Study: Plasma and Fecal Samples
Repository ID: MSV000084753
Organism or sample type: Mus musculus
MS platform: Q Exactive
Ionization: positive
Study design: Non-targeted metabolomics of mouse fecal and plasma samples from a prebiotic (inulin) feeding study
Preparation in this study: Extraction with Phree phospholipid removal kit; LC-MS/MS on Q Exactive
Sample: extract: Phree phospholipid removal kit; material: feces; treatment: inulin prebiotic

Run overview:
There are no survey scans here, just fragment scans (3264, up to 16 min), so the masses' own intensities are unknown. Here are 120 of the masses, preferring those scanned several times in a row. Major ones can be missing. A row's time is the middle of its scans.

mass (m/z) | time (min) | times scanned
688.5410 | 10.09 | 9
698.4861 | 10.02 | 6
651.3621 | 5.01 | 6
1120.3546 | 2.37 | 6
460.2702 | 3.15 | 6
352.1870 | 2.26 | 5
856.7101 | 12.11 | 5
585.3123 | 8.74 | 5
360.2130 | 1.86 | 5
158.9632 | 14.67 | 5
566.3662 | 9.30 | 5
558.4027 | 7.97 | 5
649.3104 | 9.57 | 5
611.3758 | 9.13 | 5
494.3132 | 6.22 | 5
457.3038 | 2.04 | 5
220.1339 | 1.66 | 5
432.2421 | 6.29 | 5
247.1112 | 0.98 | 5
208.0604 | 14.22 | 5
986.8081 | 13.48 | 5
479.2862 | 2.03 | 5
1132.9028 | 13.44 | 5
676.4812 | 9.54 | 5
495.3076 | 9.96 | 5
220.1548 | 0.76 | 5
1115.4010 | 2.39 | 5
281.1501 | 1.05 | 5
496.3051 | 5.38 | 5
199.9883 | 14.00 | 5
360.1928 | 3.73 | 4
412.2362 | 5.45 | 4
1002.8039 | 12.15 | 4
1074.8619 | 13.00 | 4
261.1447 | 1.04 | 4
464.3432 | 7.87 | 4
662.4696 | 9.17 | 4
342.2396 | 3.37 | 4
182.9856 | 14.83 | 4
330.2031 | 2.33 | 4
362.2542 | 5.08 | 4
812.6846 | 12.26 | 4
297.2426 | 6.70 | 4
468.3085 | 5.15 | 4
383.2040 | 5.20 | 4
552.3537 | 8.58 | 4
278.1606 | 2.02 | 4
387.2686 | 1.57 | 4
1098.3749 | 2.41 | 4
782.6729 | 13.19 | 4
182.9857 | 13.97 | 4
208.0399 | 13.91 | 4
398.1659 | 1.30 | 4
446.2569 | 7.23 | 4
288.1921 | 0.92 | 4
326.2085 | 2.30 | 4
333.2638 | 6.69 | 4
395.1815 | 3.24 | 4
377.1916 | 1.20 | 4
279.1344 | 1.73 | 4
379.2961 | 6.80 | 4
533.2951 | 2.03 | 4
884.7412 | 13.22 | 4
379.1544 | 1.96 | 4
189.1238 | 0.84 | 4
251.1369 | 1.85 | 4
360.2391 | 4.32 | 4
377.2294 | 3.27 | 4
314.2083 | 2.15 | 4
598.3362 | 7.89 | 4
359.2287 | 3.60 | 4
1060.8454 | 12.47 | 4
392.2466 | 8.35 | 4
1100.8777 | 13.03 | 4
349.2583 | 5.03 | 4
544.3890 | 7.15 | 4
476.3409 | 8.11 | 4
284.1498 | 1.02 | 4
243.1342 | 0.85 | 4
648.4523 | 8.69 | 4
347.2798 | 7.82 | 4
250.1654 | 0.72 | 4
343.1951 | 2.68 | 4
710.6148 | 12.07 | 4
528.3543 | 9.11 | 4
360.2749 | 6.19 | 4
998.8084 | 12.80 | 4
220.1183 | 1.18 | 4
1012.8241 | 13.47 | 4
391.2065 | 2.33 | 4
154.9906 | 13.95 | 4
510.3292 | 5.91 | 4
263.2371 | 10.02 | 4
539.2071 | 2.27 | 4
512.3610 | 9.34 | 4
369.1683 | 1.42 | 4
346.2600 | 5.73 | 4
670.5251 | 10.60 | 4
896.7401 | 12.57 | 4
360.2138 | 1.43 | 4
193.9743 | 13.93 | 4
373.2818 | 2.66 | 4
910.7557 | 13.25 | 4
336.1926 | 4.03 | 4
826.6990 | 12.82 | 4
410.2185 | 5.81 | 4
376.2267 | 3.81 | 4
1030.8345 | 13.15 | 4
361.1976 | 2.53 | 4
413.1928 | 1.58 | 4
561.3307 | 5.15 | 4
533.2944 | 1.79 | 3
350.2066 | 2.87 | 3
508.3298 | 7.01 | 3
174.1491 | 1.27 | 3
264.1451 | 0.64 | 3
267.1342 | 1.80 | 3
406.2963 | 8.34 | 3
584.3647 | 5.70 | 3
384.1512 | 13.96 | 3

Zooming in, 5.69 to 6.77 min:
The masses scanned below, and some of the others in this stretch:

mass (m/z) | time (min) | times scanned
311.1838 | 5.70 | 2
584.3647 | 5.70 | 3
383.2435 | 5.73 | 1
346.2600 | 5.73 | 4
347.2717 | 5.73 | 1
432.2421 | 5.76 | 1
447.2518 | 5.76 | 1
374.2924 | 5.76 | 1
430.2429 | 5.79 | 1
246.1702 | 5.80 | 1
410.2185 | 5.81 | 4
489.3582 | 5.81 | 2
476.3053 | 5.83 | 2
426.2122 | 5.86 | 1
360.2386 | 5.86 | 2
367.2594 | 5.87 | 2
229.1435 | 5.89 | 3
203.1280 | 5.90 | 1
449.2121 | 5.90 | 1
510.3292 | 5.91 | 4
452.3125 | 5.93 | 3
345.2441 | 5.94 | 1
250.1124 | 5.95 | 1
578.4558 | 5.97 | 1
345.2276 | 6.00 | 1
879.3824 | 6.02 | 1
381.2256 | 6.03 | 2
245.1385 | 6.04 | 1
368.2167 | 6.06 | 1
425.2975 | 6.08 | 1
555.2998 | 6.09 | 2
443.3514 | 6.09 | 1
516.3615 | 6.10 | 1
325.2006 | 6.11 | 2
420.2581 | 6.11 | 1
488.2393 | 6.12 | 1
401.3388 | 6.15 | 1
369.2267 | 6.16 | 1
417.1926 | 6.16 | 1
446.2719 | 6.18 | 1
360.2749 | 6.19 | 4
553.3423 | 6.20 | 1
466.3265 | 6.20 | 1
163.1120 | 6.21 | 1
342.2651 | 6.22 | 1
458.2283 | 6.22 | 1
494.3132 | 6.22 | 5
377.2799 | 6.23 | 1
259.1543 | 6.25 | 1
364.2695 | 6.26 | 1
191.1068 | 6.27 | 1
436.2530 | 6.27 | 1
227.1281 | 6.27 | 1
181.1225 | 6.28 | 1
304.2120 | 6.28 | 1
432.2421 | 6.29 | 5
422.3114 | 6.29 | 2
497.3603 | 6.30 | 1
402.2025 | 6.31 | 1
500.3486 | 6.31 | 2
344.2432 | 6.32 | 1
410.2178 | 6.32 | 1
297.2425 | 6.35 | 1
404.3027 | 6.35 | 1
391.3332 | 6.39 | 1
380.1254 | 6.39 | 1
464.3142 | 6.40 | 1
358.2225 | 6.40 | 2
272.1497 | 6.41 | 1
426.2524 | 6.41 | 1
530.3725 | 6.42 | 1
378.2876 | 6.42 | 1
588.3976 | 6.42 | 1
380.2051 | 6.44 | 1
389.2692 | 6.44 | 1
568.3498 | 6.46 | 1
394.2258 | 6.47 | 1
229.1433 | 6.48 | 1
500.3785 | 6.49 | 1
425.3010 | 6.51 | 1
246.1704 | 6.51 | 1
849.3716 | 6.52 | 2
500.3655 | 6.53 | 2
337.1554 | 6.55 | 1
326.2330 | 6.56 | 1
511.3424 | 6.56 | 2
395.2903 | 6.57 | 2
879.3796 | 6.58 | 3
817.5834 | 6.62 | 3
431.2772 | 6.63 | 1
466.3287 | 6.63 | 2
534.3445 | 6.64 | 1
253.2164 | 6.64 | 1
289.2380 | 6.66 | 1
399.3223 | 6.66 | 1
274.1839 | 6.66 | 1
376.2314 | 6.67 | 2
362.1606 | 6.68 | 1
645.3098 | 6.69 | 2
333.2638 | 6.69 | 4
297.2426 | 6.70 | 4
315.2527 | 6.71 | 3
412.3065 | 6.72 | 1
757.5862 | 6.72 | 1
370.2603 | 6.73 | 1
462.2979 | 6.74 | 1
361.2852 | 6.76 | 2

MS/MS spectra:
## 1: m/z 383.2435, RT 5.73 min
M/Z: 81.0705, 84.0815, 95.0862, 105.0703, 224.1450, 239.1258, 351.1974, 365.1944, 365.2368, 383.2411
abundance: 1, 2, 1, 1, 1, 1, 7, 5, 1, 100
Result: Small ions: 105.0703 C8H9+, 95.0862 C7H11+, 84.0815 C5H10N+, 81.0705 C6H9+. No formula scored well. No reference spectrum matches.

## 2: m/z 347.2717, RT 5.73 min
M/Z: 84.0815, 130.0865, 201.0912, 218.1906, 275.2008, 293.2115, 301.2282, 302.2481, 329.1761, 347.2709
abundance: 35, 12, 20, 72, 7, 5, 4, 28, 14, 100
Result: Best ion formula, uncertain: C21H35N2O2+.
Peak assignments:
- 347.2709 precursor
- 302.2481 C20H32NO+ (CH3NO lost)
- 301.2282 C19H29N2O+ (C2H6O lost)
- 275.2008 C18H27O2+ (C3H8N2 lost)
- 218.1906 C15H24N+
- 130.0865 C6H12NO2+
- 84.0815 C5H10N+

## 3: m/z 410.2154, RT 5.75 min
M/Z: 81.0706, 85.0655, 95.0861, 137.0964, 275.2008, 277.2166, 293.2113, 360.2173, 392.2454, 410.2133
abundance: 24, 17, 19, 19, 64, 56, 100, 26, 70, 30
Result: Small ions: 95.0861 C7H11+, 85.0655 C5H9O+, 81.0706 C6H9+. No formula scored well. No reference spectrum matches.

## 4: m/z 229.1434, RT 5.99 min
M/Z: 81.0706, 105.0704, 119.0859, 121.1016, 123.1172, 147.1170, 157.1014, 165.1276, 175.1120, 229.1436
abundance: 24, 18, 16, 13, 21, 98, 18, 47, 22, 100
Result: Likely the lipid FA 12:2;O2 (C12H20O4, [M+H]+).
Peak assignments:
- 229.1436 precursor
- 175.1120 C12H15O+ (3 H2O lost)
- 165.1276 C11H17O+ (CH2O2 + H2O lost)
- 157.1014 C12H13+
- 147.1170 C11H15+
- 123.1172 C9H15+
- 121.1016 C9H13+
- 119.0859 C9H11+
- 105.0704 C8H9+
- 81.0706 C6H9+

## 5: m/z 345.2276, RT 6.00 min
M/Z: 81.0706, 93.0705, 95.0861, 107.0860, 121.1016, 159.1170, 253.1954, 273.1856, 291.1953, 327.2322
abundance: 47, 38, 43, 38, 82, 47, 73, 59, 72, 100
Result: Composition C18H33O6+; not identified further. Another ion of the same compound would help confirm this.
Peak assignments:
- 291.1953 C18H27O3+ (3 H2O lost)
- 273.1856 C18H25O2+
- 159.1170 C12H15+
- 121.1016 C9H13+
- 107.0860 C8H11+
- 95.0861 C7H11+
- 93.0705 C7H9+
- 81.0706 C6H9+

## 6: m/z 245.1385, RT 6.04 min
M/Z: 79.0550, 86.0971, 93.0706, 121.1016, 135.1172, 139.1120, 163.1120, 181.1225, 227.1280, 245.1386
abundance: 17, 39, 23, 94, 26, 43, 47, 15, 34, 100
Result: Mass differences fit H2O to 227.1280, CH2O2 + H2O to 181.1225. Small ions: 135.1172 C10H15+, 121.1016 C9H13+, 93.0706 C7H9+, 86.0971 C5H12N+, 79.0550 C6H7+. No formula scored well. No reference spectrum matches.

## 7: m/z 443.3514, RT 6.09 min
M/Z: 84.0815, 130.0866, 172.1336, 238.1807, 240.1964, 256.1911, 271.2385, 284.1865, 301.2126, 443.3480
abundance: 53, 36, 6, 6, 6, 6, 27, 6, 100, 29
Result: Likely formula C24H46N2O5 ([M+H]+, ion C24H47N2O5+).
Peak assignments:
- 443.3480 precursor
- 301.2126 C15H29N2O4+
- 284.1865 C15H26NO4+
- 271.2385 C15H31N2O2+
- 256.1911 C14H26NO3+
- 240.1964 C14H26NO2+
- 238.1807 C14H24NO2+
- 172.1336 C9H18NO2+
- 130.0866 C6H12NO2+
- 84.0815 C5H10N+

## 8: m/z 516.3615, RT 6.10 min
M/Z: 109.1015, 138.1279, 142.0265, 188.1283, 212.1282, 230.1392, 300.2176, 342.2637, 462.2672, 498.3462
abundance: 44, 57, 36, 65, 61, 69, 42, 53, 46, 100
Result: Small ions: 138.1279 C9H16N+, 109.1015 C8H13+. No formula scored well. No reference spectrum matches.

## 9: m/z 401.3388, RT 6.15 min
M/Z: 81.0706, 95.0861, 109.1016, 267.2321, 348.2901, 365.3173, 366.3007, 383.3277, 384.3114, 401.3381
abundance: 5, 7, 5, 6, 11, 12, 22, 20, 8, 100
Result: Likely formula C22H44N2O4 ([M+H]+, ion C22H45N2O4+).
Peak assignments:
- 401.3381 precursor
- 384.3114 C22H42NO4+ (NH3 lost)
- 383.3277 C22H43N2O3+ (H2O lost)
- 366.3007 C22H40NO3+ (H2O + NH3 lost)
- 365.3173 C22H41N2O2+ (2 H2O lost)
- 348.2901 C22H38NO2+ (2 H2O + NH3 lost)
- 267.2321 C17H31O2+
- 109.1016 C8H13+
- 95.0861 C7H11+
- 81.0706 C6H9+

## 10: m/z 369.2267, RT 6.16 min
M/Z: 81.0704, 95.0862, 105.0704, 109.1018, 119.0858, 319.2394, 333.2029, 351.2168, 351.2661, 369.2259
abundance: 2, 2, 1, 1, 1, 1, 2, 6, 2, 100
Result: Mass differences fit H2O to 351.2168. Small ions: 119.0858 C9H11+, 109.1018 C8H13+, 105.0704 C8H9+, 95.0862 C7H11+, 81.0704 C6H9+. No formula scored well. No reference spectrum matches.

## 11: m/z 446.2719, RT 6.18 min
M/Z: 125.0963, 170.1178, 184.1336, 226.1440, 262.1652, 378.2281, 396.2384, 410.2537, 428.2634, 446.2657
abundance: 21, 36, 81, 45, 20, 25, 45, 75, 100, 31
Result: Mass differences fit H2O to 428.2634. Formula candidates: C20H41NNaO8+ 0.51. If right, neutral C20H41NO8, [M+Na]+. Under C20H41NNaO8+: peaks explained: 428.2634 C20H39NNaO7+, 262.1652 C12H24NO5+, 226.1440 C12H20NO3+, 184.1336 C10H18NO2+, 170.1178 C9H16NO2+, 125.0963 C8H13O+. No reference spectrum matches.

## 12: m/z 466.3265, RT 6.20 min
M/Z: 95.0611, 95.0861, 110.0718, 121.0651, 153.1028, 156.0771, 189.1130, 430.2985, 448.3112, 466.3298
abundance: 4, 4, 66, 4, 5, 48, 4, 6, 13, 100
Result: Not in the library, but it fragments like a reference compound (CCCCCCCCCCCCCCCCCC(=O)NC(Cc1c[nH]cn1)C(=O)O) offset by +43.9898 = +CO2. Ion C25H44N3O5+, neutral C25H43N3O5. Treat the relationship as a lead only.
Peak assignments:
- 466.3298 precursor
- 156.0771 C6H10N3O2+
- 110.0718 C5H8N3+
- 95.0861 C7H11+
- 95.0611 C5H7N2+

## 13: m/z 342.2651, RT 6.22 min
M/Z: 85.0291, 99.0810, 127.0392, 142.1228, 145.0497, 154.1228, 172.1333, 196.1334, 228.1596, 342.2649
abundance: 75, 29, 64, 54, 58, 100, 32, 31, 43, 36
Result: Small ions: 99.0810 C6H11O+, 85.0291 C4H5O2+. No formula scored well. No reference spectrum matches.

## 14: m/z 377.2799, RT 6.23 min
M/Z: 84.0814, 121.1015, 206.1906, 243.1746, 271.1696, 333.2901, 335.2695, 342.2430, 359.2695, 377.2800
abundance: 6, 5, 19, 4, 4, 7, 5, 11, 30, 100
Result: Likely formula C22H36N2O3 ([M+H]+, ion C22H37N2O3+).
Peak assignments:
- 377.2800 precursor
- 359.2695 C22H35N2O2+ (H2O lost)
- 342.2430 C22H32NO2+ (H2O + NH3 lost)
- 335.2695 C20H35N2O2+ (C2H2O lost)
- 333.2901 C21H37N2O+ (CO2 lost)
- 243.1746 C17H23O+
- 206.1906 C14H24N+
- 121.1015 C9H13+
- 84.0814 C5H10N+

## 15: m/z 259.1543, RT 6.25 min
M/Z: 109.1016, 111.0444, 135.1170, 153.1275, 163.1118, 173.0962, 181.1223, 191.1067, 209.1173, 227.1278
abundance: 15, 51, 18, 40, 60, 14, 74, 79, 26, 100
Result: Likely formula C13H22O5 ([M+H]+, ion C13H23O5+).
Peak assignments:
- 227.1278 C12H19O4+ (CH4O lost)
- 209.1173 C12H17O3+
- 191.1067 C12H15O2+
- 181.1223 C11H17O2+ (C2H6O3 lost)
- 173.0962 C12H13O+
- 163.1118 C11H15O+
- 153.1275 C10H17O+
- 135.1170 C10H15+
- 111.0444 C6H7O2+
- 109.1016 C8H13+

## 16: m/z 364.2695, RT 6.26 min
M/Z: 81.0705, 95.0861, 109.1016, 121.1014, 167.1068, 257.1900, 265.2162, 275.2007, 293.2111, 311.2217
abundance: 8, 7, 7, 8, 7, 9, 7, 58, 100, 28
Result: Likely formula C18H34O6 ([M+NH4]+, ion C18H38NO6+).
Peak assignments:
- 311.2217 C18H31O4+ (2 H2O + NH3 lost)
- 293.2111 C18H29O3+
- 275.2007 C18H27O2+
- 265.2162 C17H29O2+
- 167.1068 C10H15O2+
- 121.1014 C9H13+
- 109.1016 C8H13+
- 95.0861 C7H11+
- 81.0705 C6H9+

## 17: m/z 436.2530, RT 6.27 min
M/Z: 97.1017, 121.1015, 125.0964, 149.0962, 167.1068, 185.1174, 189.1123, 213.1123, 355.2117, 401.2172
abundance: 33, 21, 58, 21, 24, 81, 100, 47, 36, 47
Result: Likely formula C20H34O9 ([M+NH4]+, ion C20H38NO9+).
Peak assignments:
- 401.2172 C20H33O8+ (H2O + NH3 lost)
- 355.2117 C19H31O6+
- 213.1123 C11H17O4+
- 189.1123 C9H17O4+
- 185.1174 C10H17O3+
- 167.1068 C10H15O2+
- 149.0962 C10H13O+
- 125.0964 C8H13O+
- 121.1015 C9H13+
- 97.1017 C7H13+

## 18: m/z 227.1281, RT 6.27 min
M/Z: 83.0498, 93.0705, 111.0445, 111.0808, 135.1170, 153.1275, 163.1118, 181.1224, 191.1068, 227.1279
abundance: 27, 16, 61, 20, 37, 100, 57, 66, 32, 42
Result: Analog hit: 4-Oxododecanedioic acid | O=C(O)CCCCCCCC(=O)CCC(=O)O | [M+H]+ | delta -18.0106 | -H2O. Ion formula C12H19O4+. The scaffold is a hypothesis.
Peak assignments:
- 227.1279 precursor
- 191.1068 C12H15O2+ (2 H2O lost)
- 181.1224 C11H17O2+ (CH2O2 lost)
- 163.1118 C11H15O+ (CH2O2 + H2O lost)
- 153.1275 C10H17O+ (C2H2O3 lost)
- 135.1170 C10H15+ (C2H4O4 lost)
- 111.0808 C7H11O+
- 111.0445 C6H7O2+
- 93.0705 C7H9+
- 83.0498 C5H7O+

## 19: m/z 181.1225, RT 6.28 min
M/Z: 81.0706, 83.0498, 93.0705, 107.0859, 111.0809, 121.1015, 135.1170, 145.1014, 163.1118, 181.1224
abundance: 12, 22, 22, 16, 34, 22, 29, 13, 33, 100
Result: Composition C11H17O2+; not identified further.
Peak assignments:
- 181.1224 precursor
- 163.1118 C11H15O+ (H2O lost)
- 145.1014 C11H13+ (2 H2O lost)
- 135.1170 C10H15+ (CH2O2 lost)
- 121.1015 C9H13+ (C2H4O2 lost)
- 111.0809 C7H11O+ (C4H6O lost)
- 107.0859 C8H11+ (C3H6O2 lost)
- 93.0705 C7H9+ (C4H8O2 lost)
- 83.0498 C5H7O+ (C6H10O lost)
- 81.0706 C6H9+

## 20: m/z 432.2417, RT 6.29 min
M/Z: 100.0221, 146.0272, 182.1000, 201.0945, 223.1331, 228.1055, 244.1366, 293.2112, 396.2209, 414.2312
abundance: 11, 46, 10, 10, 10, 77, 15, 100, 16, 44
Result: Likely formula C21H37NO6S ([M+H]+, ion C21H38NO6S+).
Peak assignments:
- 414.2312 C21H36NO5S+ (H2O lost)
- 396.2209 C21H34NO4S+ (2 H2O lost)
- 293.2112 C18H29O3+
- 244.1366 C12H22NO2S+
- 228.1055 C11H18NO2S+
- 223.1331 C13H19O3+
- 201.0945 C10H17O2S+
- 182.1000 C10H16NS+
- 146.0272 C5H8NO2S+
- 100.0221 C4H6NS+
Ranked candidates for C21H37NO6S [M+H]+:
- 13% CCCCCC(O)C(C=CC(=O)CCCCCCCC(=O)O)SCC(N)C(=O)O (in silico)
- 7% CCCCCC1OC1C(CC(=O)CCCCCCCC(=O)O)SCC(N)C(=O)O (in silico)
- 80% not listed

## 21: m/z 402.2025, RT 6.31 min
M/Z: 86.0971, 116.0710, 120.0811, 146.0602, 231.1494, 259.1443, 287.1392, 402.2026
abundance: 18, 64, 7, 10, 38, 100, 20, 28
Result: Likely formula C21H27N3O5 ([M+H]+, ion C21H28N3O5+). Class: Carboxylic acids and derivatives.
Peak assignments:
- 402.2026 precursor
- 287.1392 C16H19N2O3+
- 259.1443 C15H19N2O2+
- 231.1494 C14H19N2O+
- 146.0602 C9H8NO+
- 120.0811 C8H10N+
- 116.0710 C5H10NO2+
- 86.0971 C5H12N+

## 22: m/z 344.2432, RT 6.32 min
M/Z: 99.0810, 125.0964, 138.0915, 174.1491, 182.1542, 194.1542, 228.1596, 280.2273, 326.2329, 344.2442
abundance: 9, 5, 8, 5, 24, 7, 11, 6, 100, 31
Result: Likely formula C18H33NO5 ([M+H]+, ion C18H34NO5+).
Peak assignments:
- 344.2442 precursor
- 326.2329 C18H32NO4+ (H2O lost)
- 280.2273 C17H30NO2+ (CH2O2 + H2O lost)
- 228.1596 C12H22NO3+
- 194.1542 C12H20NO+
- 182.1542 C11H20NO+
- 174.1491 C9H20NO2+
- 138.0915 C8H12NO+
- 125.0964 C8H13O+
- 99.0810 C6H11O+

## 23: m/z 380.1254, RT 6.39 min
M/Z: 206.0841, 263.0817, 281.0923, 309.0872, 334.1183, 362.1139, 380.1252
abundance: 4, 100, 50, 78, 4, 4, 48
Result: Likely formula C20H17N3O5 ([M+H]+, ion C20H18N3O5+).
Peak assignments:
- 380.1252 precursor
- 362.1139 C20H16N3O4+ (H2O lost)
- 309.0872 C17H13N2O4+ (C3H5NO lost)
- 281.0923 C16H13N2O3+ (C4H5NO2 lost)
- 263.0817 C16H11N2O2+
Ranked candidates for C20H17N3O5 [M+H]+:
- 20% CC(NC(=O)c1cc2c([nH]c3ccccc32)c(-c2ccc(CO)o2)n1)C(=O)O (in silico)
- 80% not listed

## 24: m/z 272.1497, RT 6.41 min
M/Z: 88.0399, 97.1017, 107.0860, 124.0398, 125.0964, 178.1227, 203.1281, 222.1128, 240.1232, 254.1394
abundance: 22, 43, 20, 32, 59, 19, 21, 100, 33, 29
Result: Composition C13H22NO5+; not identified further.
Peak assignments:
- 254.1394 C13H20NO4+ (H2O lost)
- 240.1232 C12H18NO4+ (CH4O lost)
- 222.1128 C12H16NO3+
- 203.1281 C10H19O4+ (C3H3NO lost)
- 178.1227 C11H16NO+ (C2H6O4 lost)
- 125.0964 C8H13O+
- 124.0398 C6H6NO2+
- 107.0860 C8H11+
- 97.1017 C7H13+
- 88.0399 C3H6NO2+

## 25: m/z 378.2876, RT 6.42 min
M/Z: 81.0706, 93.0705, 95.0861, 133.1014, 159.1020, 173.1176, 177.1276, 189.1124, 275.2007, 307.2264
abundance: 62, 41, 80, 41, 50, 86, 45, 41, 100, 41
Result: Best ion formula, uncertain: C19H40NO6+. Another ion of the same compound would help confirm this.
Peak assignments:
- 307.2264 C19H31O3+
- 275.2007 C18H27O2+
- 189.1124 C9H17O4+
- 177.1276 C12H17O+
- 173.1176 C9H17O3+
- 159.1020 C8H15O3+
- 133.1014 C10H13+
- 95.0861 C7H11+
- 93.0705 C7H9+
- 81.0706 C6H9+

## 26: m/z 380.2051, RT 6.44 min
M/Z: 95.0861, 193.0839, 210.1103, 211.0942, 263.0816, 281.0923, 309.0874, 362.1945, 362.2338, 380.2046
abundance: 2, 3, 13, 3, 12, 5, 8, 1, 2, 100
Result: Likely formula C18H31NO6 ([M+Na]+, ion C18H31NNaO6+).

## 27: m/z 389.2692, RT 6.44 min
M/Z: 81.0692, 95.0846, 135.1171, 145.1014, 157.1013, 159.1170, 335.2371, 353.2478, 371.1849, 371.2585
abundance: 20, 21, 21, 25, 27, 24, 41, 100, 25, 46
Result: C24H36O4, [M+H]+: C12CCC3(C)C(C(C)CCC(=O)O)CCC3C1C(=O)CC1CC(=O)CCC12C or an isomer (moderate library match). Could also be CC(CCC(=O)O)C1CCC2C3CC(=O)C4CC(=O)CCC4(C)C3CCC12C.
Peak assignments:
- 371.2585 C24H35O3+ (H2O lost)
- 353.2478 C24H33O2+ (2 H2O lost)
- 335.2371 C24H31O+ (3 H2O lost)
- 159.1170 C12H15+
- 157.1013 C12H13+
- 145.1014 C11H13+
- 135.1171 C10H15+
- 81.0692 C6H9+

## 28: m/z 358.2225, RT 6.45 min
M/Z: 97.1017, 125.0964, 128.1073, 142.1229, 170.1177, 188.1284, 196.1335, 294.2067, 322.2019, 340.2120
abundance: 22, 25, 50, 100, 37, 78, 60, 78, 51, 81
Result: Appears at about the same time as scan 26, and together they fit one molecule, C18H31NO6, as [M+Na]+ there and [M+H]+ here. The ion is then C18H32NO6+.
Peak assignments:
- 340.2120 C18H30NO5+ (H2O lost)
- 322.2019 C18H28NO4+ (2 H2O lost)
- 294.2067 C17H28NO3+ (CH2O2 + H2O lost)
- 196.1335 C11H18NO2+
- 188.1284 C9H18NO3+
- 170.1177 C9H16NO2+
- 142.1229 C8H16NO+
- 128.1073 C7H14NO+
- 125.0964 C8H13O+
- 97.1017 C7H13+

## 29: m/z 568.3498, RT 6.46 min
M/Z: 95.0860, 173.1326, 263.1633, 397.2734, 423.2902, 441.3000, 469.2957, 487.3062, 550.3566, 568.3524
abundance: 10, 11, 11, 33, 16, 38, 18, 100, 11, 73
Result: Small ions: 173.1326 C13H17+, 95.0860 C7H11+. No formula scored well. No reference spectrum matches.

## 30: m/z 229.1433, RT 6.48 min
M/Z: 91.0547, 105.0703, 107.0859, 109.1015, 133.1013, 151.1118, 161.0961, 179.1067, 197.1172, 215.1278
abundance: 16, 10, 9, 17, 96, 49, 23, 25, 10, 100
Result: Composition C12H21O4+; not identified further.
Peak assignments:
- 215.1278 C11H19O4+ (CH2 lost)
- 197.1172 C11H17O3+ (CH4O lost)
- 179.1067 C11H15O2+
- 161.0961 C11H13O+
- 151.1118 C10H15O+ (C2H6O3 lost)
- 133.1013 C10H13+
- 109.1015 C8H13+
- 107.0859 C8H11+
- 105.0703 C8H9+
- 91.0547 C7H7+

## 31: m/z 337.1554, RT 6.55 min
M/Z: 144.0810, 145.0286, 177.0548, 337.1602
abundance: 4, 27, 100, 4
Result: Likely COc1cc(C=CC(=O)NCCc2c[nH]c3ccccc23)ccc1O (C20H20N2O3, [M+H]+).
Peak assignments:
- 177.0548 C10H9O3+ feruloyl acylium
- 145.0286 C9H5O2+
Ranked candidates for C20H20N2O3 [M+H]+:
- 75% COc1cc(C=CC(=O)NCCc2c[nH]c3ccccc23)ccc1O
- 25% not listed

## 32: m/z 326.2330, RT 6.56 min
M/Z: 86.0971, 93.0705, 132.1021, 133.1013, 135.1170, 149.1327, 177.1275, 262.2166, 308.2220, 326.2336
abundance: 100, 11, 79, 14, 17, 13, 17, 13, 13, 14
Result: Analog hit: 3-hydroxylauroyl leucine | CCCCCCCCCC(O)CC(=O)NC(CC(C)C)C(=O)O | [M+H]+ | delta -4.0313 | -H4. Formula C18H31NO4, [M+H]+. Most simply four fewer hydrogens (two more double bonds or rings), position undetermined. Treat the relationship as a lead only.
Peak assignments:
- 326.2336 precursor
- 308.2220 C18H30NO3+ (H2O lost)
- 262.2166 C17H28NO+ (CH2O2 + H2O lost)
- 177.1275 C12H17O+
- 132.1021 C6H14NO2+
- 93.0705 C7H9+
- 86.0971 C5H12N+

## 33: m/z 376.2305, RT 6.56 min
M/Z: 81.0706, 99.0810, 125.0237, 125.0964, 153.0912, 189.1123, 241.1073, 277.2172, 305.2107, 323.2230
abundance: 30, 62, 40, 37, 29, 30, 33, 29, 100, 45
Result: Small ions: 99.0810 C6H11O+, 81.0706 C6H9+. No formula scored well. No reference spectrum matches.

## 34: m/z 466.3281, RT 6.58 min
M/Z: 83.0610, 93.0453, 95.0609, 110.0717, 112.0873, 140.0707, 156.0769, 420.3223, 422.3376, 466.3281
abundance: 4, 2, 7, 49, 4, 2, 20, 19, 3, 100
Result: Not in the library, but it fragments like FA 18:1 amide of histidine offset by +46.0055 = +CH2O2. Ion C25H44N3O5+, neutral C25H43N3O5. The formula is firmer than the structure.
Peak assignments:
- 466.3281 precursor
- 420.3223 C24H42N3O3+ (CH2O2 lost)
- 156.0769 C6H10N3O2+
- 110.0717 C5H8N3+
- 95.0609 C5H7N2+
- 93.0453 C5H5N2+
- 83.0610 C4H7N2+

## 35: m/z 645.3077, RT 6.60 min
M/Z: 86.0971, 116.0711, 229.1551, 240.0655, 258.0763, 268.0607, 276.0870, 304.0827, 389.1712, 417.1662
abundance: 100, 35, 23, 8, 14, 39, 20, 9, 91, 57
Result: Small ions: 116.0711 C5H10NO2+, 86.0971 C5H12N+. No formula scored well. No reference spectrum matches.

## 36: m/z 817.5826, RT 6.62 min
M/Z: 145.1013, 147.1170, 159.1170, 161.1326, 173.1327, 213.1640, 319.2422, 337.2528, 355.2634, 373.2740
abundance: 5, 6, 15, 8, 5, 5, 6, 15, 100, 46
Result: Composition C48H81O10+; not identified further.
Peak assignments:
- 373.2740 C24H37O3+
- 355.2634 C24H35O2+
- 337.2528 C24H33O+
- 319.2422 C24H31+
- 213.1640 C16H21+
- 173.1327 C13H17+
- 161.1326 C12H17+
- 159.1170 C12H15+
- 147.1170 C11H15+
- 145.1013 C11H13+

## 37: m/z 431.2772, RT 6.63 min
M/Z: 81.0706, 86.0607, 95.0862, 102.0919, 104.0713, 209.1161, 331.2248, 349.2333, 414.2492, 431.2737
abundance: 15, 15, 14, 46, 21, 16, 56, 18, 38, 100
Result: Likely formula C24H40O5 ([M+Na]+, ion C24H40NaO5+). Class: Steroids and steroid derivatives. This scan alone may not settle the call.
Peak assignments:
- 431.2737 precursor
- 331.2248 C19H32NaO3+
- 209.1161 C10H18NaO3+
- 95.0862 C7H11+
- 81.0706 C6H9+
Ranked candidates for C24H40O5 [M+Na]+:
- 18% cholic acid, CC(CCC(=O)O)C1CCC2C3C(O)CC4CC(O)CCC4(C)C3CC(O)C12C
- 4% CC(C(=O)OCCO)C1CCC2C3C(O)CC4CC(O)CCC4(C)C3CCC12C
- 3% 3alpha,11beta,12beta-Trihydroxy-5beta-cholan-24-oic Acid, CC(CCC(=O)O)C1CCC2C3CCC4CC(O)CCC4(C)C3C(O)C(O)C12C
- 3% 6a,12a-Dihydroxylithocholic acid, CC(CCC(=O)O)C1CCC2C3CC(O)C4CC(O)CCC4(C)C3CC(O)C12C
- 3% 1,3,12-Trihydroxycholan-24-oic acid, CC(CCC(=O)O)C1CCC2C3CCC4CC(O)CC(O)C4(C)C3CC(O)C12C
- 69% not listed

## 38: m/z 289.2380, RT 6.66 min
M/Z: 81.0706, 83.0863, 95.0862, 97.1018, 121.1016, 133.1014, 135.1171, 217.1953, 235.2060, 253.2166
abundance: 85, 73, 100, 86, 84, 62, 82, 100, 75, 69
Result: Likely formula C16H32O4 ([M+H]+, ion C16H33O4+).
Peak assignments:
- 253.2166 C16H29O2+ (2 H2O lost)
- 235.2060 C16H27O+ (3 H2O lost)
- 217.1953 C16H25+
- 135.1171 C10H15+
- 133.1014 C10H13+
- 121.1016 C9H13+
- 97.1018 C7H13+
- 95.0862 C7H11+
- 83.0863 C6H11+
- 81.0706 C6H9+
Ranked candidates for C16H32O4 [M+H]+:
- 13% 10,16-dihydroxyhexadecanoic acid, O=C(O)CCCCCCCCC(O)CCCCCCO
- 5% 9,16-dihydroxy-palmitic acid, O=C(O)CCCCCCCC(O)CCCCCCCO
- 3% 11,16-dihydroxyhexadecanoic acid, O=C(O)CCCCCCCCCC(O)CCCCCO
- 79% not listed

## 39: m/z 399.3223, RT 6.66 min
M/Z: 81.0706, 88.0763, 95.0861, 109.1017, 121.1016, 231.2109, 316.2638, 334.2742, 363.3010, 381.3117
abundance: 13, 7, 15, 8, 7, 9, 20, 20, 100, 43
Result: Likely formula C22H42N2O4 ([M+H]+, ion C22H43N2O4+).
Peak assignments:
- 381.3117 C22H41N2O3+ (H2O lost)
- 363.3010 C22H39N2O2+ (2 H2O lost)
- 334.2742 C21H36NO2+
- 316.2638 C21H34NO+
- 121.1016 C9H13+
- 109.1017 C8H13+
- 95.0861 C7H11+
- 88.0763 C4H10NO+
- 81.0706 C6H9+

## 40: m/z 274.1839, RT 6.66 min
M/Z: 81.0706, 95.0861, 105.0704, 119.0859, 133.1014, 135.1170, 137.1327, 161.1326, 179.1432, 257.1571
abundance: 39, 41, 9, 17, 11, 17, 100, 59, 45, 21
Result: Composition C14H28NO2S+; not identified further.
Peak assignments:
- 257.1571 C14H25O2S+ (NH3 lost)
- 179.1432 C12H19O+
- 161.1326 C12H17+
- 137.1327 C10H17+
- 135.1170 C10H15+
- 133.1014 C10H13+
- 119.0859 C9H11+
- 105.0704 C8H9+
- 95.0861 C7H11+
- 81.0706 C6H9+

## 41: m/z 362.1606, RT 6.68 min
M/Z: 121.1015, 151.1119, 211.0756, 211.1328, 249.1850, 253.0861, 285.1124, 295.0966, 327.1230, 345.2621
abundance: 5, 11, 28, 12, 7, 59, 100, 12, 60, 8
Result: Likely formula C19H20O6 ([M+NH4]+, ion C19H24NO6+).
Peak assignments:
- 327.1230 C19H19O5+ (H2O + NH3 lost)
- 295.0966 C18H15O4+
- 285.1124 C17H17O4+ (C2H7NO2 lost)
- 253.0861 C16H13O3+
- 211.1328 C12H19O3+
- 211.0756 C14H11O2+
- 151.1119 C10H15O+
- 121.1015 C9H13+

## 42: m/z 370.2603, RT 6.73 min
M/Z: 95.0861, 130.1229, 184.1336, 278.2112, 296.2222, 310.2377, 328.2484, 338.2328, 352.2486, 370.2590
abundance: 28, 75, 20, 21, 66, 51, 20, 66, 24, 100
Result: Composition C20H36NO5+; not identified further.
Peak assignments:
- 370.2590 precursor
- 352.2486 C20H34NO4+ (H2O lost)
- 338.2328 C19H32NO4+ (CH4O lost)
- 328.2484 C18H34NO4+ (C2H2O lost)
- 310.2377 C18H32NO3+ (C2H4O2 lost)
- 296.2222 C17H30NO3+ (C3H6O2 lost)
- 278.2112 C17H28NO2+ (C3H8O3 lost)
- 184.1336 C10H18NO2+
- 130.1229 C7H16NO+
- 95.0861 C7H11+

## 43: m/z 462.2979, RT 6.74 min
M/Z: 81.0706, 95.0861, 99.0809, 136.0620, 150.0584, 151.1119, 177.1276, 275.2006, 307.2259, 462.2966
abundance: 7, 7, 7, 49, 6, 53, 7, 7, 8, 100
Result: Small ions: 99.0809 C6H11O+, 95.0861 C7H11+, 81.0706 C6H9+. No formula scored well. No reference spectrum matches.

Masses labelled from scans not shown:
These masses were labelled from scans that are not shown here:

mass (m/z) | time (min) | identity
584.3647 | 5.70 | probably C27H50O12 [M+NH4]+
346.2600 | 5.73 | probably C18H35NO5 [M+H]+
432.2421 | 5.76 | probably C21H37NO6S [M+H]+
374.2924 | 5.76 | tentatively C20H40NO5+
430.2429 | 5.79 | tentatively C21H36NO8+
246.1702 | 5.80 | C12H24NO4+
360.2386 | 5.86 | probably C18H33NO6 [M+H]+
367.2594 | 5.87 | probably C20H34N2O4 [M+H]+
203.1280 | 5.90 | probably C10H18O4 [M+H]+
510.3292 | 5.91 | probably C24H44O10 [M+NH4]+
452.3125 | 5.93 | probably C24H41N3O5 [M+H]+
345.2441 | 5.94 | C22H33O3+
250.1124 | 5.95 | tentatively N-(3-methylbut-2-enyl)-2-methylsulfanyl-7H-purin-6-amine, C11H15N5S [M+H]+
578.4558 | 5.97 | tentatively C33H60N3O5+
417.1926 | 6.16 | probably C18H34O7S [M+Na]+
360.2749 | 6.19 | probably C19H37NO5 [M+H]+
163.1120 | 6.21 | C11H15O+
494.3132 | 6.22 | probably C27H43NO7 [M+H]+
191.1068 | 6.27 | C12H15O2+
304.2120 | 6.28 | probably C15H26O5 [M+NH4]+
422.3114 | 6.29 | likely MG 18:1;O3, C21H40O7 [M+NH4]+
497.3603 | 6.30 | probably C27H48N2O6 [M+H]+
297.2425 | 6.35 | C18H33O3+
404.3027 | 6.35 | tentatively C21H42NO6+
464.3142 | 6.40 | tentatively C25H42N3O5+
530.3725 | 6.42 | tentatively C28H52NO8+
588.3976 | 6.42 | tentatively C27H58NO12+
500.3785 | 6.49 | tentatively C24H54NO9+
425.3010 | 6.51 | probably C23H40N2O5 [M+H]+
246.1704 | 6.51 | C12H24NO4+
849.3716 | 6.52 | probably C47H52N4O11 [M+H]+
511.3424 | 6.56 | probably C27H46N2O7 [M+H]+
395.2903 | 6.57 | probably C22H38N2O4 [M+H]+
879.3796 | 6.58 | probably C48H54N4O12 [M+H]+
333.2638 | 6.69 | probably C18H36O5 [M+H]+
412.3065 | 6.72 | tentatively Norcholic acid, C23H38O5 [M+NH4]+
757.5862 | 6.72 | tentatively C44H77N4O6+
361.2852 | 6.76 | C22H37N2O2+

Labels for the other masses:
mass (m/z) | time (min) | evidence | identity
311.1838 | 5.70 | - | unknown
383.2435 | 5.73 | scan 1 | unknown
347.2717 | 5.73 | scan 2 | tentatively C21H35N2O2+
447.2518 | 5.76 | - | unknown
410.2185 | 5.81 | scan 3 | unknown
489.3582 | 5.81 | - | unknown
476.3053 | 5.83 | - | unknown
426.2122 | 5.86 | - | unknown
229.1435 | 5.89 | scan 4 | likely FA 12:2;O2, C12H20O4 [M+H]+
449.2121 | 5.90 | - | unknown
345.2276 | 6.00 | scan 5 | probably C18H33O6+
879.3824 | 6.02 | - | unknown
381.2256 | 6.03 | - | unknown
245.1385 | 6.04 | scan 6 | unknown
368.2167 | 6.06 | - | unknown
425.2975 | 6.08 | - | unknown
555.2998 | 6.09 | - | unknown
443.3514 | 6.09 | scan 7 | probably C24H46N2O5 [M+H]+
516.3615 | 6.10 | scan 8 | unknown
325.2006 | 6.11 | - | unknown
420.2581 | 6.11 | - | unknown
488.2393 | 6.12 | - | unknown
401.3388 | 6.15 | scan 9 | probably C22H44N2O4 [M+H]+
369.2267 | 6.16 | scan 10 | unknown
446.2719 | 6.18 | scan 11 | unknown
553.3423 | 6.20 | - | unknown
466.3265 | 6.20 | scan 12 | C25H44N3O5+
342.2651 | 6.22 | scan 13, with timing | probably [M+H-H2O]+ of the molecule that gives 360.2749 (C19H37NO5)
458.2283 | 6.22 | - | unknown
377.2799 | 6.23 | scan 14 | probably C22H36N2O3 [M+H]+
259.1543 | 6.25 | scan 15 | probably C13H22O5 [M+H]+
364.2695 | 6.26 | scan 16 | probably C18H34O6 [M+NH4]+
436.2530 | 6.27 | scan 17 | probably C20H34O9 [M+NH4]+
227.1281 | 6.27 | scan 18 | C12H19O4+
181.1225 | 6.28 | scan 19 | C11H17O2+
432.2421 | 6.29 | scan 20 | probably C21H37NO6S [M+H]+
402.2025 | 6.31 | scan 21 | probably C21H27N3O5 [M+H]+
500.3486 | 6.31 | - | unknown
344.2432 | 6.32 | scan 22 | probably C18H33NO5 [M+H]+
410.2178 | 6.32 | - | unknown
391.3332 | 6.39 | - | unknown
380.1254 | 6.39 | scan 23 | probably C20H17N3O5 [M+H]+
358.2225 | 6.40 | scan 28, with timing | probably [M+H]+ of the molecule that gives 380.2051 (C18H31NO6)
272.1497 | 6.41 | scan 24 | C13H22NO5+
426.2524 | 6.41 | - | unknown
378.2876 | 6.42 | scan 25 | tentatively C19H40NO6+
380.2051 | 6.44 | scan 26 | probably C18H31NO6 [M+Na]+
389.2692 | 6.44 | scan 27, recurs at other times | tentatively CC(CCC(=O)O)C1CCC2C3C(=O)CC4CC(=O)CCC4(C)C3CCC12C or an isomer, C24H36O4 [M+H]+ (perhaps background, or a peak's tail)
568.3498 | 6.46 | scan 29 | unknown
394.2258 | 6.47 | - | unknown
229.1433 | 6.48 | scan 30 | C12H21O4+
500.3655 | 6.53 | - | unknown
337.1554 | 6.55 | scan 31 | likely COc1cc(C=CC(=O)NCCc2c[nH]c3ccccc23)ccc1O, C20H20N2O3 [M+H]+
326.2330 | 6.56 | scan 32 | probably C18H31NO4 [M+H]+
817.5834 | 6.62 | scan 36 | C48H81O10+
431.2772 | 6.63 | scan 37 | probably C24H40O5 [M+Na]+
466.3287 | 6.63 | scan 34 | C25H44N3O5+
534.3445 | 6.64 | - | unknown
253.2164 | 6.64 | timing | probably [M+H-2H2O]+ of the molecule that gives 289.2380 (C16H32O4)
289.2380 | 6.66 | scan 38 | probably C16H32O4 [M+H]+
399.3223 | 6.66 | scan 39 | probably C22H42N2O4 [M+H]+
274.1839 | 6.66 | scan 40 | C14H28NO2S+
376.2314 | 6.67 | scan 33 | unknown
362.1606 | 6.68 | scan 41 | probably C19H20O6 [M+NH4]+
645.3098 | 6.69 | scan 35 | unknown
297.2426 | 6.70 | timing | probably [M+H-2H2O]+ of the molecule that gives 333.2638 (C18H36O5)
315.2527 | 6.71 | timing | probably [M+H-H2O]+ of the molecule that gives 333.2638 (C18H36O5)
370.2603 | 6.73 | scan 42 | C20H36NO5+
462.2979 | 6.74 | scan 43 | unknown

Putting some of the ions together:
- At 6.19 min, 2 masses probably come from one molecule, C19H37NO5: 360.2749 [M+H]+ and 342.2651 [M+H-H2O]+.
- At 6.44 min, 2 masses probably come from one molecule, C18H31NO6: 380.2051 [M+Na]+ and 358.2225 [M+H]+.
- At 6.66 min, 2 masses probably come from one molecule, C16H32O4: 289.2380 [M+H]+ and 253.2164 [M+H-2H2O]+.
- At 6.69 min, 3 masses probably come from one molecule, C18H36O5: 333.2638 [M+H]+, 315.2527 [M+H-H2O]+ and 297.2426 [M+H-2H2O]+.